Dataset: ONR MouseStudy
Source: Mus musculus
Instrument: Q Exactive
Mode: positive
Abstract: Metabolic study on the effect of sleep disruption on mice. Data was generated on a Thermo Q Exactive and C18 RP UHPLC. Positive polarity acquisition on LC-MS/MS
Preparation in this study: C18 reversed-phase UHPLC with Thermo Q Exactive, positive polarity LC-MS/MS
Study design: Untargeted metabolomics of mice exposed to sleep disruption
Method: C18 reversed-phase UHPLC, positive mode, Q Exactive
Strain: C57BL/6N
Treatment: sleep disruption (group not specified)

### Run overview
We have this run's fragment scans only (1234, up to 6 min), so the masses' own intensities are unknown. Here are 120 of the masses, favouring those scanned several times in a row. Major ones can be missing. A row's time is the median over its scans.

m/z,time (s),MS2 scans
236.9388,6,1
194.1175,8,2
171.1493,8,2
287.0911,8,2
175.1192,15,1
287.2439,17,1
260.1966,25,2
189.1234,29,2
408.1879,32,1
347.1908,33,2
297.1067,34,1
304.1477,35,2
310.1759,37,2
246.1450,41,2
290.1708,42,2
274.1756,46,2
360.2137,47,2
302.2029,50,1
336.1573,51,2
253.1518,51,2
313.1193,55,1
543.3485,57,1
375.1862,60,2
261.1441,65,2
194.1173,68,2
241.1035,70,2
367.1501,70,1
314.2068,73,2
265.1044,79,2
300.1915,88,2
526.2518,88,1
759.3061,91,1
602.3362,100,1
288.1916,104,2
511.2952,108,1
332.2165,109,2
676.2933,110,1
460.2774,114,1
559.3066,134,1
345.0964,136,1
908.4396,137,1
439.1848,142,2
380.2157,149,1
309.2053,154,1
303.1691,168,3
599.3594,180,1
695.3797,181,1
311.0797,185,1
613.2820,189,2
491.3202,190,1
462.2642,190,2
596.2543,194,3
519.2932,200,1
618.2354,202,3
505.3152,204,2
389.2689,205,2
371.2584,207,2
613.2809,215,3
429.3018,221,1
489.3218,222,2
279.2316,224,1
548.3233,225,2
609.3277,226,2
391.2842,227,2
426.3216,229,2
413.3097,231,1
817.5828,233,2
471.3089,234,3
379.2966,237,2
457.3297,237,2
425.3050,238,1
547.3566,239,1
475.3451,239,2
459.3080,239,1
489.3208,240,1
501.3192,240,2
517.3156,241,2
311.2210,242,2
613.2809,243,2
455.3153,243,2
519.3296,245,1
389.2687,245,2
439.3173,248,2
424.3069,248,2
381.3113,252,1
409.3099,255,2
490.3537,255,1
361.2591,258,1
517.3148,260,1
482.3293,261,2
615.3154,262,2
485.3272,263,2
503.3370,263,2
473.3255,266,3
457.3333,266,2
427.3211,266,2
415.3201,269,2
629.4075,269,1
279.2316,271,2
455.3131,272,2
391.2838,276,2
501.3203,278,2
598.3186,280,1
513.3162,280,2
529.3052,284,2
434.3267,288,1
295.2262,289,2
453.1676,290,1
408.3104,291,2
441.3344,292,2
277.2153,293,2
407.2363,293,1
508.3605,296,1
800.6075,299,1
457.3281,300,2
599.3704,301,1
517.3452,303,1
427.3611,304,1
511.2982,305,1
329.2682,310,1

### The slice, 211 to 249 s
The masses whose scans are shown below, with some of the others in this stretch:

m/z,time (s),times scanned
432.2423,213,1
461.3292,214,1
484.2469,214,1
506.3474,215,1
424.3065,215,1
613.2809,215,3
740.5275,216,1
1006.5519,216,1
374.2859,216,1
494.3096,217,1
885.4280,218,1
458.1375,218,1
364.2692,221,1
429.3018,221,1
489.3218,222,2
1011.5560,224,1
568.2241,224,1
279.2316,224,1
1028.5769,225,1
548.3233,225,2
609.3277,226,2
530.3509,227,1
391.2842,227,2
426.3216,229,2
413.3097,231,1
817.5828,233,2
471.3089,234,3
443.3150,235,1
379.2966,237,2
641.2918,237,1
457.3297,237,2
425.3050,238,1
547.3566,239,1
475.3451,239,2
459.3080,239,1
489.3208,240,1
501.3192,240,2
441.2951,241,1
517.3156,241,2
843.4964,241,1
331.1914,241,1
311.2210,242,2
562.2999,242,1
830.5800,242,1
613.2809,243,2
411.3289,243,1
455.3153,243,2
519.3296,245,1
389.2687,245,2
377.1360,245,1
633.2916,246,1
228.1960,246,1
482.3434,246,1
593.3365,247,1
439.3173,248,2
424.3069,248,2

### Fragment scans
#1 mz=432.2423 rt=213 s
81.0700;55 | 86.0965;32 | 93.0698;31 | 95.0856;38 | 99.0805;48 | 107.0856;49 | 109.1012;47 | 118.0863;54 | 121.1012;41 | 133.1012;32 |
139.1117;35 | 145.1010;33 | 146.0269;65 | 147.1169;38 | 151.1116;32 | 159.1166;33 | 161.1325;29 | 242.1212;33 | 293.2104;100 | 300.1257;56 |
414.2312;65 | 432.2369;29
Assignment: Best ion formula, uncertain: C21H38NO6S+. This scan alone may not settle the call.
Peak formulas, by exact mass: 81.0700 = C6H9+; 86.0965 = C5H12N+; 93.0698 = C7H9+; 95.0856 = C7H11+; 99.0805 = C6H11O+; 107.0856 = C8H11+; 109.1012 = C8H13+; 118.0863 = C5H12NO2+; 121.1012 = C9H13+; 133.1012 = C10H13+; 139.1117 = C9H15O+; 145.1010 = C11H13+; 146.0269 = C5H8NO2S+; 147.1169 = C11H15+; 151.1116 = C10H15O+; 159.1166 = C12H15+; 161.1325 = C12H17+; 242.1212 = C12H20NO2S+; 293.2104 = C18H29O3+; 300.1257 = C14H22NO4S+; 414.2312 = C21H36NO5S+ (loss of H2O); 432.2369 = C21H38NO6S+ precursor

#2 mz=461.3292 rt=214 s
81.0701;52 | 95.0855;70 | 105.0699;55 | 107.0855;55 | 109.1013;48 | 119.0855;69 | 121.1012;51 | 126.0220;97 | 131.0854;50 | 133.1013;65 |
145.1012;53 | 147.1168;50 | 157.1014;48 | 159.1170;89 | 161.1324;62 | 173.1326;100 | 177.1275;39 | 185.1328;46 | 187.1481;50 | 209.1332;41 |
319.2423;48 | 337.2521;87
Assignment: Small ions: 173.1326 C13H17+, 161.1324 C12H17+, 159.1170 C12H15+, 157.1014 C12H13+, 147.1168 C11H15+, 145.1012 C11H13+, 133.1013 C10H13+, 131.0854 C10H11+, 121.1012 C9H13+, 119.0855 C9H11+, 109.1013 C8H13+, 107.0855 C8H11+, 105.0699 C8H9+, 95.0855 C7H11+, 81.0701 C6H9+. Tentative formulas, best first: C27H46N2O2P+, score 0.45.

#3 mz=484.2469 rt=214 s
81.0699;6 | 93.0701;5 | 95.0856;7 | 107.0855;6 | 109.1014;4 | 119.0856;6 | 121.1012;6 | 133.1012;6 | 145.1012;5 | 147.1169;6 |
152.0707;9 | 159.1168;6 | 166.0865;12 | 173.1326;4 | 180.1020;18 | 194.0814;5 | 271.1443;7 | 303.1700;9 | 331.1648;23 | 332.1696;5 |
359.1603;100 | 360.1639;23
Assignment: C26H34N3O6+; most likely C26H33N3O6 as [M+H]+. No structure assigned. Likely class: Tetrapyrroles and derivatives.
Peak formulas, by exact mass: 81.0699 = C6H9+; 93.0701 = C7H9+; 95.0856 = C7H11+; 107.0855 = C8H11+; 109.1014 = C8H13+; 119.0856 = C9H11+; 121.1012 = C9H13+; 133.1012 = C10H13+; 145.1012 = C11H13+; 147.1169 = C11H15+; 152.0707 = C8H10NO2+; 159.1168 = C12H15+; 166.0865 = C9H12NO2+; 173.1326 = C13H17+; 180.1020 = C10H14NO2+; 194.0814 = C10H12NO3+; 271.1443 = C16H19N2O2+; 303.1700 = C17H23N2O3+; 331.1648 = C18H23N2O4+; 359.1603 = C19H23N2O5+

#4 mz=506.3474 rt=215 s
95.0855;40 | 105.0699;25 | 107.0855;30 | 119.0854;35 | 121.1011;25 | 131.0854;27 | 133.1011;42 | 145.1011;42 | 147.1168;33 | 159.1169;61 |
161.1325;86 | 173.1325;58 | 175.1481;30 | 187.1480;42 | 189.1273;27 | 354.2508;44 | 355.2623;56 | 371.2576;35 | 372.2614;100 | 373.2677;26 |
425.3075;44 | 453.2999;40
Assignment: C29H48NO6+; most likely C29H44O6 as [M+NH4]+. No structure assigned. This scan alone may not settle the call.
Peak formulas, by exact mass: 95.0855 = C7H11+; 105.0699 = C8H9+; 107.0855 = C8H11+; 119.0854 = C9H11+; 121.1011 = C9H13+; 131.0854 = C10H11+; 133.1011 = C10H13+; 145.1011 = C11H13+; 147.1168 = C11H15+; 159.1169 = C12H15+; 161.1325 = C12H17+; 173.1325 = C13H17+; 175.1481 = C13H19+; 187.1480 = C14H19+; 189.1273 = C13H17O+; 355.2623 = C24H35O2+; 371.2576 = C24H35O3+; 453.2999 = C29H41O4+ (loss of 2 H2O + NH3)

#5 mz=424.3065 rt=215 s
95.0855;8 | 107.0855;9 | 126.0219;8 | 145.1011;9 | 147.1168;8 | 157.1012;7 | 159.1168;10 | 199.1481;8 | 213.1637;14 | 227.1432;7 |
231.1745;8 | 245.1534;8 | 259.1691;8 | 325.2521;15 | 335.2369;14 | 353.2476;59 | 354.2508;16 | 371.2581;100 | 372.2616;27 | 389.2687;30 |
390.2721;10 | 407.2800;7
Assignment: [M+NH4]+ of C24H38O5; probably 3-alpha-7-beta-12-keto, CC(CCC(=O)O)C1CCC2C3C(O)CC4CC(O)CCC4(C)C3CC(=O)C12C or a near isomer.
Peak formulas, by exact mass: 95.0855 = C7H11+; 107.0855 = C8H11+; 145.1011 = C11H13+; 147.1168 = C11H15+; 157.1012 = C12H13+; 159.1168 = C12H15+; 199.1481 = C15H19+; 213.1637 = C16H21+; 227.1432 = C16H19O+; 231.1745 = C16H23O+; 325.2521 = C23H33O+; 335.2369 = C24H31O+; 353.2476 = C24H33O2+; 371.2581 = C24H35O3+ (loss of 2 H2O + NH3); 389.2687 = C24H37O4+ (loss of H2O + NH3); 407.2800 = C24H39O5+ (loss of NH3)
Ranked candidates for C24H38O5 [M+NH4]+: 3-alpha-7-beta-12-keto, CC(CCC(=O)O)C1CCC2C3C(O)CC4CC(O)CCC4(C)C3CC(=O)C12C: 47%; CC(CCC(=O)O)C1CCC2C3C(=O)C(O)C4CC(O)CCC4(C)C3CCC12C: 5%; 3alpha,12beta-Dihydroxy-11-oxo-5beta-cholan-24-oic Acid, CC(CCC(=O)O)C1CCC2C3CCC4CC(O)CCC4(C)C3C(=O)C(O)C12C: 4%; CC(CCC(=O)O)C1CCC2C3OC(=O)CC4CC(O)CCC4(C)C3CCC12C: 3%; CC(CCC(=O)O)C1CC(=O)C2C3CCC4CC(O)CCC4(C)C3CC(O)C12C: 3%; none of these: 38%

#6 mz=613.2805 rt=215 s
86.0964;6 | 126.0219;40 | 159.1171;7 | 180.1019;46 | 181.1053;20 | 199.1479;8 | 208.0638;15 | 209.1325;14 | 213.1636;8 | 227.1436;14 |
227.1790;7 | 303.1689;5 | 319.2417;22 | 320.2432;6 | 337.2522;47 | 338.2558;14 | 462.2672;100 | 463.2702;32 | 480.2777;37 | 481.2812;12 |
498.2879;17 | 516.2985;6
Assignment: Tentatively 3-Sulfocholyltaurine, CC(CCC(=O)NCCS(=O)(=O)O)C1CCC2C3C(O)CC4CC(OS(=O)(=O)O)CCC4(C)C3CC(O)C12C or a related isomer (C26H45NO10S2, [M+NH4]+). Likely class: Steroids and steroid derivatives.
Peak formulas, by exact mass: 86.0964 = C5H12N+; 126.0219 = C2H8NO3S+; 159.1171 = C12H15+; 180.1019 = C10H14NO2+; 199.1479 = C15H19+; 208.0638 = C7H14NO4S+; 213.1636 = C16H21+; 227.1436 = C16H19O+; 227.1790 = C17H23+; 462.2672 = C22H40NO9+; 480.2777 = C22H42NO10+; 516.2985 = C26H46NO7S+ (loss of H3NO3S)
Ranked candidates for C26H45NO10S2 [M+NH4]+: 3-Sulfocholyltaurine, CC(CCC(=O)NCCS(=O)(=O)O)C1CCC2C3C(O)CC4CC(OS(=O)(=O)O)CCC4(C)C3CC(O)C12C: 28%; CC(CCC(=O)NCCS(=O)(=O)O)C1CCC2C3C(OS(=O)(=O)O)CC4CC(O)CCC4(C)C3CC(O)C12C: 14%; CC(CCC(=O)NCCS(=O)(=O)O)C1CCC2C3C(O)CC4CC(O)CCC4(C)C3CC(OS(=O)(=O)O)C12C (in silico): 3%; none of these: 55%

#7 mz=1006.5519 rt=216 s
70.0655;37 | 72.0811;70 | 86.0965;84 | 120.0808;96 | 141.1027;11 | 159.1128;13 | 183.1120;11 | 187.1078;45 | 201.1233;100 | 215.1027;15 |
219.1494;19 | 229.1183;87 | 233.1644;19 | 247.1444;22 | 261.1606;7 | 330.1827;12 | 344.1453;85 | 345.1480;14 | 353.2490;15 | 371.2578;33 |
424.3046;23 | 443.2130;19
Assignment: C47H76N9O15+; most likely C47H75N9O15 as [M+H]+. No structure assigned.
Peak formulas, by exact mass: 70.0655 = C4H8N+; 72.0811 = C4H10N+; 86.0965 = C5H12N+; 120.0808 = C8H10N+; 141.1027 = C7H13N2O+; 159.1128 = C7H15N2O2+; 183.1120 = C9H15N2O2+; 187.1078 = C8H15N2O3+; 201.1233 = C9H17N2O3+; 215.1027 = C9H15N2O4+; 219.1494 = C13H19N2O+; 229.1183 = C10H17N2O4+; 233.1644 = C14H21N2O+; 247.1444 = C14H19N2O2+; 261.1606 = C15H21N2O2+; 371.2578 = C24H35O3+

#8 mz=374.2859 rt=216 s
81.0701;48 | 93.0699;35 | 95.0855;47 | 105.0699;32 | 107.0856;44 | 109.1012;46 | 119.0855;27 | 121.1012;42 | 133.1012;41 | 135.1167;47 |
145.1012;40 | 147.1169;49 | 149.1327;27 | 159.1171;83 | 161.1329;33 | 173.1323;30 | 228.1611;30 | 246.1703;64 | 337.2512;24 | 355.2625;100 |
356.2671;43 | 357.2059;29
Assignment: Small ions: 173.1323 C13H17+, 161.1329 C12H17+, 159.1171 C12H15+, 149.1327 C11H17+, 147.1169 C11H15+, 145.1012 C11H13+, 135.1167 C10H15+, 133.1012 C10H13+, 121.1012 C9H13+, 119.0855 C9H11+, 109.1012 C8H13+, 107.0856 C8H11+, 105.0699 C8H9+, 95.0855 C7H11+, 93.0699 C7H9+, 81.0701 C6H9+.

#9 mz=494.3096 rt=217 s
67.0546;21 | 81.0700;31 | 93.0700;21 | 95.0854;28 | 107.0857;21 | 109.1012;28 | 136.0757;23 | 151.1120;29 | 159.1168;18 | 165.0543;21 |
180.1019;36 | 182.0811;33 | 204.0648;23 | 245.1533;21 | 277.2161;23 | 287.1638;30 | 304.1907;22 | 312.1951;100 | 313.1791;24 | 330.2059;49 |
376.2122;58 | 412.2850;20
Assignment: C27H44NO7+; most likely C27H43NO7 as [M+H]+. No structure assigned.
Peak formulas, by exact mass: 67.0546 = C5H7+; 81.0700 = C6H9+; 93.0700 = C7H9+; 95.0854 = C7H11+; 107.0857 = C8H11+; 109.1012 = C8H13+; 136.0757 = C8H10NO+; 151.1120 = C10H15O+; 159.1168 = C12H15+; 165.0543 = C9H9O3+; 180.1019 = C10H14NO2+; 182.0811 = C9H12NO3+; 204.0648 = C11H10NO3+; 245.1533 = C16H21O2+; 277.2161 = C18H29O2+; 287.1638 = C18H23O3+; 304.1907 = C18H26NO3+; 330.2059 = C20H28NO3+; 376.2122 = C21H30NO5+; 412.2850 = C26H38NO3+

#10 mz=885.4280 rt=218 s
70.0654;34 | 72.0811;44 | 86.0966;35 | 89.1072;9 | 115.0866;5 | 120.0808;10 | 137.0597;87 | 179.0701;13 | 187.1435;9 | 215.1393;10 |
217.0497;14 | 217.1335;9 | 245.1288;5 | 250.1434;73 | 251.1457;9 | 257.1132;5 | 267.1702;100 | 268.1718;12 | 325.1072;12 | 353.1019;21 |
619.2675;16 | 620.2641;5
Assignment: Small ions: 120.0808 C8H10N+, 115.0866 C5H11N2O+, 89.1072 C4H13N2+, 86.0966 C5H12N+, 72.0811 C4H10N+, 70.0654 C4H8N+. Commonly read as 86.0966 (leucine or isoleucine immonium), 70.0654 (proline immonium), though other structures fit.

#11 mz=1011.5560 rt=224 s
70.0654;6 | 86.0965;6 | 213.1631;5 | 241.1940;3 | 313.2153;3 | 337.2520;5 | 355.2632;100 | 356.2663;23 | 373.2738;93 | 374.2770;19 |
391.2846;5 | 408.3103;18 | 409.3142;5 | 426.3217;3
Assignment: Small ions: 86.0965 C5H12N+, 70.0654 C4H8N+.

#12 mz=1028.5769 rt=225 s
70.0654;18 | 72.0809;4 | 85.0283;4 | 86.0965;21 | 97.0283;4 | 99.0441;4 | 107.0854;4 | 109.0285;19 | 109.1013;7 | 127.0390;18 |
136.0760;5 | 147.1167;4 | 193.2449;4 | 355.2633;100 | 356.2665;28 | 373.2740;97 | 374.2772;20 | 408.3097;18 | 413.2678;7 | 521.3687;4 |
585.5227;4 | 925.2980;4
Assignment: Small ions: 136.0760 C8H10NO+, 127.0390 C6H7O3+, 109.1013 C8H13+, 109.0285 C6H5O2+, 86.0965 C5H12N+, 70.0654 C4H8N+. Commonly read as 86.0965 (leucine or isoleucine immonium), 70.0654 (proline immonium), though other structures fit.

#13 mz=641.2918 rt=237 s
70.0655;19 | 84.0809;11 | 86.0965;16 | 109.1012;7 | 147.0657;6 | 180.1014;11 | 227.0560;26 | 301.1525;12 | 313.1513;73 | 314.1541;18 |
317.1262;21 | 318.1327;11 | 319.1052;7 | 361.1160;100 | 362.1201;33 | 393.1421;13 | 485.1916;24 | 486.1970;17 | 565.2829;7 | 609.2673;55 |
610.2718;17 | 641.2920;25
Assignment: Precursor loses CH4O to 609.2673. Small ions: 109.1012 C8H13+, 86.0965 C5H12N+, 84.0809 C5H10N+, 70.0655 C4H8N+. Commonly read as 86.0965 (leucine or isoleucine immonium), 70.0655 (proline immonium), though other structures fit. Tentative formulas, best first: C30H45N2O13+, score 0.20.

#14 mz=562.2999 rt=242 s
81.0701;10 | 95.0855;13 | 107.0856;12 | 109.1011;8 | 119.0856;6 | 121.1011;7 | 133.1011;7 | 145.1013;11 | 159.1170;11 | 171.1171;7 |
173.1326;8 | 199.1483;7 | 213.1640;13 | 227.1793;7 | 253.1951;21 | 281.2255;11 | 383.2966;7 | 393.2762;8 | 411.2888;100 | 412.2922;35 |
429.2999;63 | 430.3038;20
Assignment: Small ions: 173.1326 C13H17+, 171.1171 C13H15+, 159.1170 C12H15+, 145.1013 C11H13+, 133.1011 C10H13+, 121.1011 C9H13+, 119.0856 C9H11+, 109.1011 C8H13+, 107.0856 C8H11+, 95.0855 C7H11+, 81.0701 C6H9+. Tentative formulas, best first: C28H45NNaO9+, score 0.09.

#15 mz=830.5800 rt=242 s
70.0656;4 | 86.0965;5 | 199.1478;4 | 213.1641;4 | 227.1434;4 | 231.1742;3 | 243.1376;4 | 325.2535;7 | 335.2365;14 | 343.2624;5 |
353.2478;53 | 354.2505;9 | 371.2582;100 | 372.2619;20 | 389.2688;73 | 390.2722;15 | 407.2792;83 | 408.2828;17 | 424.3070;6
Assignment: Tentatively 3-alpha-7-beta-12-keto, CC(CCC(=O)O)C1CCC2C3C(O)CC4CC(O)CCC4(C)C3CC(=O)C12C (C24H38O5, [2M+NH4]+). This ion alone may not settle the call.
Peak formulas, by exact mass: 86.0965 = C5H12N+; 199.1478 = C15H19+; 213.1641 = C16H21+; 243.1376 = C16H19O2+; 325.2535 = C23H33O+; 335.2365 = C24H31O+; 343.2624 = C23H35O2+; 353.2478 = C24H33O2+; 371.2582 = C24H35O3+; 389.2688 = C24H37O4+; 407.2792 = C24H39O5+; 424.3070 = C24H42NO5+

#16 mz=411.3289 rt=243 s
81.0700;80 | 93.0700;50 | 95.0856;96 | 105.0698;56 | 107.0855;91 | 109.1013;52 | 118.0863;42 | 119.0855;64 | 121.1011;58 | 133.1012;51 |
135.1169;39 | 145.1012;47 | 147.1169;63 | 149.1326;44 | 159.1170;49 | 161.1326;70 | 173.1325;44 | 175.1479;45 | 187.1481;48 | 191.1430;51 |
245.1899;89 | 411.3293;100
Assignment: Small ions: 173.1325 C13H17+, 161.1326 C12H17+, 159.1170 C12H15+, 149.1326 C11H17+, 147.1169 C11H15+, 145.1012 C11H13+, 135.1169 C10H15+, 133.1012 C10H13+, 121.1011 C9H13+, 119.0855 C9H11+, 118.0863 C5H12NO2+, 109.1013 C8H13+, 107.0855 C8H11+, 105.0698 C8H9+, 95.0856 C7H11+, 93.0700 C7H9+, 81.0700 C6H9+.

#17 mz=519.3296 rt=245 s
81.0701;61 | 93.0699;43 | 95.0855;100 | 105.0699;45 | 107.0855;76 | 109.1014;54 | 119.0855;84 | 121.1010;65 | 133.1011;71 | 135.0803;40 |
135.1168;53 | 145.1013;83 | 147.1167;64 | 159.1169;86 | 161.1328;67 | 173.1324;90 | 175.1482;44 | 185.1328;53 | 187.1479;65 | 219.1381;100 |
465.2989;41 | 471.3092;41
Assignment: Precursor loses 3 H2O to 465.2989. Small ions: 173.1324 C13H17+, 161.1328 C12H17+, 159.1169 C12H15+, 147.1167 C11H15+, 145.1013 C11H13+, 135.1168 C10H15+, 133.1011 C10H13+, 121.1010 C9H13+, 119.0855 C9H11+, 109.1014 C8H13+, 107.0855 C8H11+, 105.0699 C8H9+, 95.0855 C7H11+, 93.0699 C7H9+, 81.0701 C6H9+.

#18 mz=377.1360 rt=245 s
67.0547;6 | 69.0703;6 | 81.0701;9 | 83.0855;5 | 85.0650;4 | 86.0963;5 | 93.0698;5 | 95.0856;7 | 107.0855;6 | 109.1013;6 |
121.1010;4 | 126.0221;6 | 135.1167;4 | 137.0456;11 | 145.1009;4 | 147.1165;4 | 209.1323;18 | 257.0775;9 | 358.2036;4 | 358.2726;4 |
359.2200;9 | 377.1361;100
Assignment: Small ions: 147.1165 C11H15+, 145.1009 C11H13+, 135.1167 C10H15+, 121.1010 C9H13+, 109.1013 C8H13+, 107.0855 C8H11+, 95.0856 C7H11+, 93.0698 C7H9+, 86.0963 C5H12N+, 85.0650 C5H9O+, 83.0855 C6H11+, 81.0701 C6H9+, 69.0703 C5H9+, 67.0547 C5H7+. Commonly read as 86.0963 (leucine or isoleucine immonium), though other structures fit.

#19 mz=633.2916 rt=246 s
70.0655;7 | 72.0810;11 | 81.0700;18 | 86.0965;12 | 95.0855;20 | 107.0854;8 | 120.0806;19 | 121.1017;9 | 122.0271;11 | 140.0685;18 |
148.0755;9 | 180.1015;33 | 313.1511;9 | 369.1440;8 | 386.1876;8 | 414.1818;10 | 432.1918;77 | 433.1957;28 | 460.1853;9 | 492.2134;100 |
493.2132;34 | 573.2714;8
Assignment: Small ions: 121.1017 C9H13+, 120.0806 C8H10N+, 107.0854 C8H11+, 95.0855 C7H11+, 86.0965 C5H12N+, 81.0700 C6H9+, 72.0810 C4H10N+, 70.0655 C4H8N+. Commonly read as 120.0806 (phenylalanine immonium), though other structures fit.

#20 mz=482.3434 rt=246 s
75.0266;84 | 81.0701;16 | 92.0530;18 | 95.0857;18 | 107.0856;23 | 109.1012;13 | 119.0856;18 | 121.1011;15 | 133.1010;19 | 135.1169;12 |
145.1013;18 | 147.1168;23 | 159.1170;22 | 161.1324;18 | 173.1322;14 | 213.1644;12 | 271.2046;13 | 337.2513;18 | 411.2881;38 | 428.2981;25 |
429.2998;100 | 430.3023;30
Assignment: Small ions: 173.1322 C13H17+, 161.1324 C12H17+, 159.1170 C12H15+, 147.1168 C11H15+, 145.1013 C11H13+, 135.1169 C10H15+, 133.1010 C10H13+, 121.1011 C9H13+, 119.0856 C9H11+, 109.1012 C8H13+, 107.0856 C8H11+, 95.0857 C7H11+, 81.0701 C6H9+.

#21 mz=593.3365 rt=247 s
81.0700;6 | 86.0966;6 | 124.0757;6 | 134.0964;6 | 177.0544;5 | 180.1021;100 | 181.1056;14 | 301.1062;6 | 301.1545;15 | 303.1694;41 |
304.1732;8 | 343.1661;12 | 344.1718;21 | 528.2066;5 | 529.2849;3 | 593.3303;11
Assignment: Tentatively Urobilinogen, CCC1=C(C)C(Cc2[nH]c(Cc3[nH]c(CC4NC(=O)C(C)=C4CC)c(C)c3CCC(=O)O)c(CCC(=O)O)c2C)NC1=O (C33H44N4O6, [M+H]+). Likely class: Tetrapyrroles and derivatives.
Peak formulas, by exact mass: 81.0700 = C6H9+; 86.0966 = C5H12N+; 124.0757 = C7H10NO+; 134.0964 = C9H12N+; 177.0544 = C10H9O3+; 180.1021 = C10H14NO2+; 301.1062 = C17H17O5+; 301.1545 = C17H21N2O3+; 303.1694 = C17H23N2O3+; 343.1661 = C19H23N2O4+; 344.1718 = C19H24N2O4+•; 593.3303 = C33H45N4O6+ precursor
Ranked candidates for C33H44N4O6 [M+H]+: Urobilinogen, CCC1=C(C)C(Cc2[nH]c(Cc3[nH]c(CC4NC(=O)C(C)=C4CC)c(C)c3CCC(=O)O)c(CCC(=O)O)c2C)NC1=O: 60%; CCC1=C(C)C(Cc2[nH]c(Cc3[nH]c(CC4NC(=O)C(CC)=C4C)c(C)c3CCC(=O)O)c(CCC(=O)O)c2C)NC1=O: 6%; none of these: 34%

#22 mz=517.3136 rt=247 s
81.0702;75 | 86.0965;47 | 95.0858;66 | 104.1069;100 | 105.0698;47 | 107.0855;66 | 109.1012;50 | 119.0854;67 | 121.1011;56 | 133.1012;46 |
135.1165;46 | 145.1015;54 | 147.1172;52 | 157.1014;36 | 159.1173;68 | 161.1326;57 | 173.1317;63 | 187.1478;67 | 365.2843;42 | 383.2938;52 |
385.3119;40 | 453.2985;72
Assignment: Precursor loses CH2O2 + H2O to 453.2985. Small ions: 173.1317 C13H17+, 161.1326 C12H17+, 159.1173 C12H15+, 157.1014 C12H13+, 147.1172 C11H15+, 145.1015 C11H13+, 135.1165 C10H15+, 133.1012 C10H13+, 121.1011 C9H13+, 119.0854 C9H11+, 109.1012 C8H13+, 107.0855 C8H11+, 105.0698 C8H9+, 104.1069 C5H14NO+, 95.0858 C7H11+, 86.0965 C5H12N+, 81.0702 C6H9+. Commonly read as 104.1069 (choline), 86.0965 (leucine or isoleucine immonium), though other structures fit.

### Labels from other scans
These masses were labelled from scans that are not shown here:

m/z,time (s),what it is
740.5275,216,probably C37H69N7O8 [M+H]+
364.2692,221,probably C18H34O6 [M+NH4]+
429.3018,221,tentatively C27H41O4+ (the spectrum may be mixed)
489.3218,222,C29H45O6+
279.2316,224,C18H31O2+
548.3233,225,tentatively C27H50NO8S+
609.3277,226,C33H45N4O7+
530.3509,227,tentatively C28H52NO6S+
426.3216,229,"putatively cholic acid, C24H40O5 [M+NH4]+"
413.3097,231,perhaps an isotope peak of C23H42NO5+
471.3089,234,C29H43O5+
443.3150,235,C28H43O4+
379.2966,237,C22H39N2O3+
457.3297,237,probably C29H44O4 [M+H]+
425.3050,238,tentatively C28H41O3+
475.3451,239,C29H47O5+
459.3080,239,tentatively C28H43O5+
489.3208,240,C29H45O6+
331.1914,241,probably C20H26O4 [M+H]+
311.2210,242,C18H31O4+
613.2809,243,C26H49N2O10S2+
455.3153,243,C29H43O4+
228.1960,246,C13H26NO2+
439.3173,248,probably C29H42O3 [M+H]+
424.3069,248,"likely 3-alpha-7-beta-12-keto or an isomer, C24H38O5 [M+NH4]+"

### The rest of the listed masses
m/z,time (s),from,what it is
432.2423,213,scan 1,tentatively C21H38NO6S+
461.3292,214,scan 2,unknown
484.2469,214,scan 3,probably C26H33N3O6 [M+H]+
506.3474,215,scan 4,probably C29H44O6 [M+NH4]+
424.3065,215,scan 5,"likely 3-alpha-7-beta-12-keto or an isomer, C24H38O5 [M+NH4]+"
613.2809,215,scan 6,"tentatively 3-Sulfocholyltaurine or an isomer, C26H45NO10S2 [M+NH4]+"
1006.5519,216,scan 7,probably C47H75N9O15 [M+H]+
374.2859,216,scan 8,unknown
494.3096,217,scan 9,probably C27H43NO7 [M+H]+
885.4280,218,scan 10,unknown
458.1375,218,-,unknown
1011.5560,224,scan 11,unknown
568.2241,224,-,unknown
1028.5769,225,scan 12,unknown
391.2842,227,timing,probably [M+H-H2O]+ of the molecule that gives 426.3216 (putatively cholic acid)
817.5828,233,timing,probably [2M+H]+ of the molecule that gives 426.3216 (putatively cholic acid)
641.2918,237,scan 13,unknown
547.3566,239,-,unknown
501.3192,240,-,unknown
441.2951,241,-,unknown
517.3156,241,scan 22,unknown
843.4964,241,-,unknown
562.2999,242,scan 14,unknown
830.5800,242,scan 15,"tentatively 3-alpha-7-beta-12-keto, C24H38O5 [2M+NH4]+"
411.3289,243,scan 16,unknown
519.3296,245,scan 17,unknown
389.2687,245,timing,probably [M+H-H2O]+ of the molecule that gives 424.3069 (likely 3-alpha-7-beta-12-keto or an isomer)
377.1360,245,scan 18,unknown
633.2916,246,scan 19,unknown
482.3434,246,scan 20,unknown
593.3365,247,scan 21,"tentatively Urobilinogen, C33H44N4O6 [M+H]+"

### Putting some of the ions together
- At 229 s, 3 masses probably come from one molecule, putatively cholic acid (C24H40O5): 426.3216 [M+NH4]+, 391.2842 [M+H-H2O]+ and 817.5828 [2M+H]+.
- At 248 s, 2 masses probably come from one molecule, likely 3-alpha-7-beta-12-keto or an isomer (C24H38O5): 424.3069 [M+NH4]+ and 389.2687 [M+H-H2O]+.